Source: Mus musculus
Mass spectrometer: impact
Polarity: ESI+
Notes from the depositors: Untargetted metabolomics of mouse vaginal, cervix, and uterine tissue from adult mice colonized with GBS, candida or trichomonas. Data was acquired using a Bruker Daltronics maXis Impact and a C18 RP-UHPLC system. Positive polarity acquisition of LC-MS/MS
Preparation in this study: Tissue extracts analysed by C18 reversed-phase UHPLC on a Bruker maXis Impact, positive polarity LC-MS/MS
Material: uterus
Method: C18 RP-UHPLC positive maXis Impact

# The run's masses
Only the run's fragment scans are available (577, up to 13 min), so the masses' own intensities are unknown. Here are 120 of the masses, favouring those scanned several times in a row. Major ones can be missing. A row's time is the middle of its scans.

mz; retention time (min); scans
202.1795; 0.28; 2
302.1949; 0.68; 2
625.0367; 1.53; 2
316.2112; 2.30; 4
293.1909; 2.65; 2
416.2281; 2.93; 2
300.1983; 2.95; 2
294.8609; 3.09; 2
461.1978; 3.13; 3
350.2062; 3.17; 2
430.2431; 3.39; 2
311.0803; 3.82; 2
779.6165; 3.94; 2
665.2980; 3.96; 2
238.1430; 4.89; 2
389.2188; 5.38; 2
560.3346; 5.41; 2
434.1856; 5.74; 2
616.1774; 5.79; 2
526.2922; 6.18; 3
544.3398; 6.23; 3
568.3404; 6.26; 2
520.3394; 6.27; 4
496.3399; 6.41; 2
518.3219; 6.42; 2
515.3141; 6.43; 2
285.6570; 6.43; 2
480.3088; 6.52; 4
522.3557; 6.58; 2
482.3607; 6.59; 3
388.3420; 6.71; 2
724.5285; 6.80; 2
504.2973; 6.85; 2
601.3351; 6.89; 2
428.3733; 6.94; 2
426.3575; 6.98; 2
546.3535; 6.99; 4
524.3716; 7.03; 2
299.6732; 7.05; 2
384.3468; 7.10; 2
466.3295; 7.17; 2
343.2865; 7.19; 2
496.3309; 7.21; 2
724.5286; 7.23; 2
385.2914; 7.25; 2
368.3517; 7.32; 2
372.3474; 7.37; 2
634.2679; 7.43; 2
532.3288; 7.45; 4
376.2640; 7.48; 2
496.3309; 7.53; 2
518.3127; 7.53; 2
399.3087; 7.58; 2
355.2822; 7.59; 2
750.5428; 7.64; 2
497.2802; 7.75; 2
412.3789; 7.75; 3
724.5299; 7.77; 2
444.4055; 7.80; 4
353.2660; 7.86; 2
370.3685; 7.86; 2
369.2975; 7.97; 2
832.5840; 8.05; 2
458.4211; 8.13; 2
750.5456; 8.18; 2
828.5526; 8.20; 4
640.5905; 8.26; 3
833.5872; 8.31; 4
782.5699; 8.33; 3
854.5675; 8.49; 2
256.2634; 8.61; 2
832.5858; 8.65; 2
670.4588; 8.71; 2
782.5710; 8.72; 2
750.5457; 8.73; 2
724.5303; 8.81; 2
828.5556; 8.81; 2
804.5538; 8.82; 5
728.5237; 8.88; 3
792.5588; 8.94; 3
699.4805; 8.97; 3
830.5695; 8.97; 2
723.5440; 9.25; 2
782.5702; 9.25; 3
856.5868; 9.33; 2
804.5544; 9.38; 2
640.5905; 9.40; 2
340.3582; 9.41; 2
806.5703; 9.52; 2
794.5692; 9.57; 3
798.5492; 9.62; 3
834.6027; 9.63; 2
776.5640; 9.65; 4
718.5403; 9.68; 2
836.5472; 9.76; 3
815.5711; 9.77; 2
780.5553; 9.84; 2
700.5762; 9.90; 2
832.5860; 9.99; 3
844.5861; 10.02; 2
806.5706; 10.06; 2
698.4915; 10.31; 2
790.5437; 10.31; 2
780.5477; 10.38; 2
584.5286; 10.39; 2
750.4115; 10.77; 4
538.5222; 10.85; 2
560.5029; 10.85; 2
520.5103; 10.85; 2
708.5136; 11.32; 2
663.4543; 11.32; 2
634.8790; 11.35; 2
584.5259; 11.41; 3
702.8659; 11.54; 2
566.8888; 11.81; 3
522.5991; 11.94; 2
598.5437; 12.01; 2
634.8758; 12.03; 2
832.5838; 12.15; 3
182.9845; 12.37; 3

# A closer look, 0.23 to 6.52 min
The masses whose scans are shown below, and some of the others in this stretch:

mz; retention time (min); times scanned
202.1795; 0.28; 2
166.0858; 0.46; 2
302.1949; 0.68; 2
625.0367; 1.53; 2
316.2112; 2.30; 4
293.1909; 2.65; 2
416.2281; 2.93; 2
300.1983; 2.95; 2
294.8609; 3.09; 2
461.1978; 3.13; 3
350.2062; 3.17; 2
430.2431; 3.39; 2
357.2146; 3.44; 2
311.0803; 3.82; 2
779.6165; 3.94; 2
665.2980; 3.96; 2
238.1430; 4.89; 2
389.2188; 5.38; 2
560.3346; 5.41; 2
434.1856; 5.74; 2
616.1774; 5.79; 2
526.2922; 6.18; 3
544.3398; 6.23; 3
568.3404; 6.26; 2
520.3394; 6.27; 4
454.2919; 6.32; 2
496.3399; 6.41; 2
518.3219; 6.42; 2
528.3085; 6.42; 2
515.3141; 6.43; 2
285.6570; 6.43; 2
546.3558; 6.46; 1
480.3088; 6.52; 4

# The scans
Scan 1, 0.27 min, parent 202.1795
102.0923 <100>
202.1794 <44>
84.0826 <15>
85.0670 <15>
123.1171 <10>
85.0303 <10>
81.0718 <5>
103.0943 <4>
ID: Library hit: 4-Hydroxy-1-(2-hydroxyethyl)-2,2,6,6-tetramethylpiperidine; C11H23NO2; [M+H]+; CC1(C)CC(O)CC(C)(C)N1CCO.
Peak assignments:
- 202.1794 = precursor
- 123.1171 = C9H15+
- 102.0923 = C5H12NO+ loss of C6H12O

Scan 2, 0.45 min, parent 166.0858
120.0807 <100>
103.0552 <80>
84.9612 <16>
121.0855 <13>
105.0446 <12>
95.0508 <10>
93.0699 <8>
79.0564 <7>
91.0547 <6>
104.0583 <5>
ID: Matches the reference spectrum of Phenylalanine. Formula C9H11NO2, ion [M+H]+, structure NC(Cc1ccccc1)C(=O)O.
Peak assignments:
- 120.0807 = C8H10N+ phenylalanine immonium
- 103.0552 = C8H7+ loss of CH5NO2
- 93.0699 = C7H9+ loss of C2H3NO2
- 91.0547 = C7H7+ benzyl/tropylium

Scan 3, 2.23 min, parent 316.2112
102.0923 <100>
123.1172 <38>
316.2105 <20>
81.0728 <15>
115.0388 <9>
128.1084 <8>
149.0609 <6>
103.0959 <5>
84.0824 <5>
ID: C16H30NO5+; most likely C16H29NO5 as [M+H]+. No structure assigned.
Peak assignments:
- 316.2105 = precursor
- 149.0609 = C9H9O2+
- 128.1084 = C7H14NO+ loss of C9H16O4
- 123.1172 = C9H15+ loss of C7H15NO5
- 115.0388 = C5H7O3+
- 102.0923 = C5H12NO+
Structure candidates for C16H29NO5 [M+H]+, most likely first:
- COC(=O)CCC(=O)OCCN1C(C)(C)CC(O)CC1(C)C: 0.11
- CC1(C)CC(OC(=O)CCCC(=O)O)CC(C)(C)N1CCO (in silico): 0.03
- COC(=O)CCC(=O)OC1CC(C)(C)N(CCO)C(C)(C)C1 (in silico): 0.03
- none of these: 0.83

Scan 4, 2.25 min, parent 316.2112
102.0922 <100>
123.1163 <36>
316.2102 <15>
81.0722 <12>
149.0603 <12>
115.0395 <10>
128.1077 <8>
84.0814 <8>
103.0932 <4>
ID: C16H30NO5+; most likely C16H29NO5 as [M+H]+. No structure assigned.
Peak assignments:
- 316.2102 = precursor
- 149.0603 = C9H9O2+
- 128.1077 = C7H14NO+ loss of C9H16O4
- 123.1163 = C9H15+ loss of C7H15NO5
- 115.0395 = C5H7O3+
- 102.0922 = C5H12NO+
- 84.0814 = C5H10N+
Structure candidates for C16H29NO5 [M+H]+, most likely first:
- COC(=O)CCC(=O)OCCN1C(C)(C)CC(O)CC1(C)C: 0.11
- CC1(C)CC(OC(=O)CCCC(=O)O)CC(C)(C)N1CCO (in silico): 0.03
- COC(=O)CCC(=O)OC1CC(C)(C)N(CCO)C(C)(C)C1 (in silico): 0.03
- none of these: 0.83

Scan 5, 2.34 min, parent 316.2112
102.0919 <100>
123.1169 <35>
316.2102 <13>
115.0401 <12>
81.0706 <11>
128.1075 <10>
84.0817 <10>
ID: C16H30NO5+; most likely C16H29NO5 as [M+H]+. No structure assigned.
Peak assignments:
- 316.2102 = precursor
- 128.1075 = C7H14NO+ loss of C9H16O4
- 123.1169 = C9H15+ loss of C7H15NO5
- 115.0401 = C5H7O3+
- 102.0919 = C5H12NO+
- 84.0817 = C5H10N+
- 81.0706 = C6H9+
Structure candidates for C16H29NO5 [M+H]+, most likely first:
- COC(=O)CCC(=O)OCCN1C(C)(C)CC(O)CC1(C)C: 0.11
- CC1(C)CC(OC(=O)CCCC(=O)O)CC(C)(C)N1CCO (in silico): 0.03
- COC(=O)CCC(=O)OC1CC(C)(C)N(CCO)C(C)(C)C1 (in silico): 0.03
- none of these: 0.83

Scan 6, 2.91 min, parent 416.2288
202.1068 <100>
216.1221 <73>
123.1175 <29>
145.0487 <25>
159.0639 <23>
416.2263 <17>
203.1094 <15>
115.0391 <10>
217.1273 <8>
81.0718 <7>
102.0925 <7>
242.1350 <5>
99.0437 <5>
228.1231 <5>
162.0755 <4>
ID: C20H34NO8+; most likely C20H33NO8 as [M+H]+. No structure assigned.
Peak assignments:
- 416.2263 = precursor
- 228.1231 = C11H18NO4+ loss of C9H16O4
- 216.1221 = C10H18NO4+
- 202.1068 = C9H16NO4+
- 162.0755 = C6H12NO4+
- 145.0487 = C6H9O4+
- 123.1175 = C9H15+
- 115.0391 = C5H7O3+
- 102.0925 = C5H12NO+
- 99.0437 = C5H7O2+

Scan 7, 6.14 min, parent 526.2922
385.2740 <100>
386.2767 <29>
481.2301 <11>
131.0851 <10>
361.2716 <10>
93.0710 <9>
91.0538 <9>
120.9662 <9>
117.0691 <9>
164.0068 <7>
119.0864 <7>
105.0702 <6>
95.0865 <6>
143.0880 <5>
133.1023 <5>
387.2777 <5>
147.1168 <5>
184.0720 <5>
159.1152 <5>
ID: The ion is C27H45NO7P+. Class: Glycerophospholipids.
Peak assignments:
- 385.2740 = C25H37O3+ loss of C2H8NO4P
- 361.2716 = C23H37O3+ loss of C4H8NO4P
- 147.1168 = C11H15+
- 133.1023 = C10H13+
- 131.0851 = C10H11+
- 119.0864 = C9H11+
- 117.0691 = C9H9+
- 105.0702 = C8H9+
- 95.0865 = C7H11+
- 93.0710 = C7H9+
- 91.0538 = C7H7+

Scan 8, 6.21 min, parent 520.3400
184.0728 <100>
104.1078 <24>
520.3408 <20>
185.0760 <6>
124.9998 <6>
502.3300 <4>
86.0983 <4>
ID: Fragments are those of a lysophosphatidylcholine. Mass fits LPC 18:2, C26H50NO7P, as [M+H]+.
Peak assignments:
- 520.3408 = precursor
- 502.3300 = C26H49NO6P+ loss of H2O
- 124.9998 = C2H6O4P+
- 104.1078 = C5H14NO+

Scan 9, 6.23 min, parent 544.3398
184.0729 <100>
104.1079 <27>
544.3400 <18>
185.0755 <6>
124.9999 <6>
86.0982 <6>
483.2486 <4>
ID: Level 3: LPC 20:4 | C28H50NO7P | [M+H]+.
Peak assignments:
- 544.3400 = precursor
- 124.9999 = C2H6O4P+
- 104.1079 = C5H14NO+

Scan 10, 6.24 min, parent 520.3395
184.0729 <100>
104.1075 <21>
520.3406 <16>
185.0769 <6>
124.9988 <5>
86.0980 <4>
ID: LPC 18:2, C26H50NO7P, [M+H]+; lysophosphatidylcholine by its class-specific fragments.
Peak assignments:
- 520.3406 = precursor
- 124.9988 = C2H6O4P+
- 104.1075 = C5H14NO+
- 86.0980 = C5H12N+

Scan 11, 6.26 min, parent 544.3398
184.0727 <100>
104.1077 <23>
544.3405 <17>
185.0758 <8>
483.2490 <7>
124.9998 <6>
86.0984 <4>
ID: Fragments are those of a lysophosphatidylcholine. Mass fits LPC 20:4, C28H50NO7P, as [M+H]+.
Peak assignments:
- 544.3405 = precursor
- 124.9998 = C2H6O4P+
- 104.1077 = C5H14NO+

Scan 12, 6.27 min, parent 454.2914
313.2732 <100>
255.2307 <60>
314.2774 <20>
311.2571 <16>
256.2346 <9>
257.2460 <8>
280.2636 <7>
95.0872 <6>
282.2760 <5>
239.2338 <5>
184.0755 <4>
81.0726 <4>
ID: lysophosphatidylethanolamine; LPE 16:0; C21H44NO7P; [M+H]+. The spectrum gives chain length, not branching or attachment site.
Peak assignments:
- 313.2732 = C19H37O3+ loss of C2H8NO4P
- 311.2571 = C19H35O3+
- 280.2636 = C18H34NO+
- 257.2460 = C16H33O2+ loss of C5H12NO5P
- 255.2307 = C16H31O2+ loss of C5H14NO5P

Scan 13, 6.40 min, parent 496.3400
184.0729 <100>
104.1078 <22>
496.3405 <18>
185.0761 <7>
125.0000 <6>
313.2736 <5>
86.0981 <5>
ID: Fragments are those of a lysophosphatidylcholine. Mass fits LPC 16:0, C24H50NO7P, as [M+H]+.
Peak assignments:
- 496.3405 = precursor
- 313.2736 = C19H37O3+ loss of C5H14NO4P
- 125.0000 = C2H6O4P+
- 104.1078 = C5H14NO+

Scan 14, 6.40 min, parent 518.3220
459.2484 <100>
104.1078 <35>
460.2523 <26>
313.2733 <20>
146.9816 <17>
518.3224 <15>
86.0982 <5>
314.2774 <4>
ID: Comes out with scan 13, and the two masses fit one molecule, C24H50NO7P, as [M+H]+ there and [M+Na]+ here. Tentative: LPC 16:0 (C24H50NO7P, [M+Na]+).
Peak assignments:
- 459.2484 = C21H41NaO7P+ loss of C3H9N
- 313.2733 = C19H37O3+
- 146.9816 = C2H5NaO4P+
- 104.1078 = C5H14NO+

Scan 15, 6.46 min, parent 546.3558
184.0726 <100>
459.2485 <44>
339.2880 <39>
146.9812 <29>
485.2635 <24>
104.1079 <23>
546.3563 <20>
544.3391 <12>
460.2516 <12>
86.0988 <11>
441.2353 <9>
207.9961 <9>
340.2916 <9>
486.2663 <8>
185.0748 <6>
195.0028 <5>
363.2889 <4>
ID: C28H53NO7P+; most likely C28H52NO7P as [M+H]+. No structure assigned.
Peak assignments:
- 546.3563 = precursor
- 459.2485 = C23H40O7P+ loss of C5H13N
- 363.2889 = C23H39O3+ loss of C5H14NO4P
- 339.2880 = C21H39O3+
- 104.1079 = C5H14NO+

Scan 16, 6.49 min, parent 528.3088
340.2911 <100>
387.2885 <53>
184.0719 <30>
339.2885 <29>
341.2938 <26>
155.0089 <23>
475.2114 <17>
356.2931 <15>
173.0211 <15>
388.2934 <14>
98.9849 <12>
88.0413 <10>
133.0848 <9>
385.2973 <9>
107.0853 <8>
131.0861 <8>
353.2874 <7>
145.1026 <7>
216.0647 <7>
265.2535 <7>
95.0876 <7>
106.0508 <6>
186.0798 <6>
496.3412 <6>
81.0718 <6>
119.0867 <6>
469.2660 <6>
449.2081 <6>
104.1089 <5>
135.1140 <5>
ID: The ion is C27H47NO7P+.
Peak assignments:
- 387.2885 = C25H39O3+ loss of C2H8NO4P
- 353.2874 = C25H37O+
- 339.2885 = C21H39O3+ loss of C6H8NO4P
- 265.2535 = C18H33O+
- 173.0211 = C3H10O6P+
- 145.1026 = C11H13+
- 131.0861 = C10H11+
- 119.0867 = C9H11+
- 107.0853 = C8H11+
- 106.0508 = C3H8NO3+
- 98.9849 = H4O4P+

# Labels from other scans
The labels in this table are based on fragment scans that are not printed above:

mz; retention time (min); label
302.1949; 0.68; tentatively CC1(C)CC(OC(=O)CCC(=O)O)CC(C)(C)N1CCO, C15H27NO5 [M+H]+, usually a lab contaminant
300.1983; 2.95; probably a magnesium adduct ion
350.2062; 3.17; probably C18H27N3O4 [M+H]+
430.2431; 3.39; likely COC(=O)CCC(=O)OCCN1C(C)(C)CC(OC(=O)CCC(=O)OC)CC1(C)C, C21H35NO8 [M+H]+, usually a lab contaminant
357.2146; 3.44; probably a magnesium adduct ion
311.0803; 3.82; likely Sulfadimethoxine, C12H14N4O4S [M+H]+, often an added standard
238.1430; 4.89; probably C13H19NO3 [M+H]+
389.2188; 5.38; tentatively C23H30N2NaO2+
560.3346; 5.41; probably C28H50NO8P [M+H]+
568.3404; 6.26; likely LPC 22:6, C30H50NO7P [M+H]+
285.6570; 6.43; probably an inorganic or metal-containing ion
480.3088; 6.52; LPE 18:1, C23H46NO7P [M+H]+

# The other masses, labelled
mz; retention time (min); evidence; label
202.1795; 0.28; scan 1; putatively 4-Hydroxy-1-(2-hydroxyethyl)-2,2,6,6-tetramethylpiperidine, C11H23NO2 [M+H]+, usually a lab contaminant
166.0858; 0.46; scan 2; putatively Phenylalanine, C9H11NO2 [M+H]+
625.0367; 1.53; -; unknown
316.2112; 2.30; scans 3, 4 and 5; probably C16H29NO5 [M+H]+
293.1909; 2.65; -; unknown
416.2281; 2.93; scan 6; probably C20H33NO8 [M+H]+
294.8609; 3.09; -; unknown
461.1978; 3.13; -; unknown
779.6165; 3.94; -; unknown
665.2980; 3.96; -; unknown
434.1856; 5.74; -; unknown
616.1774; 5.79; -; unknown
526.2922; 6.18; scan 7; C27H45NO7P+
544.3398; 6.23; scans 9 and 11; LPC 20:4, C28H50NO7P [M+H]+
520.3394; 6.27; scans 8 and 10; LPC 18:2, C26H50NO7P [M+H]+
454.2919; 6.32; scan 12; LPE 16:0, C21H44NO7P [M+H]+
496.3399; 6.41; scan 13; LPC 16:0, C24H50NO7P [M+H]+
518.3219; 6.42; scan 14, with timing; probably [M+Na]+ of the molecule that gives 496.3399 (LPC 16:0)
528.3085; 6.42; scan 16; C27H47NO7P+
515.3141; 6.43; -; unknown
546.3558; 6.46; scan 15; probably C28H52NO7P [M+H]+

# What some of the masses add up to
- At 6.41 min, 2 masses probably come from one molecule, LPC 16:0 (C24H50NO7P): 496.3399 [M+H]+ and 518.3219 [M+Na]+.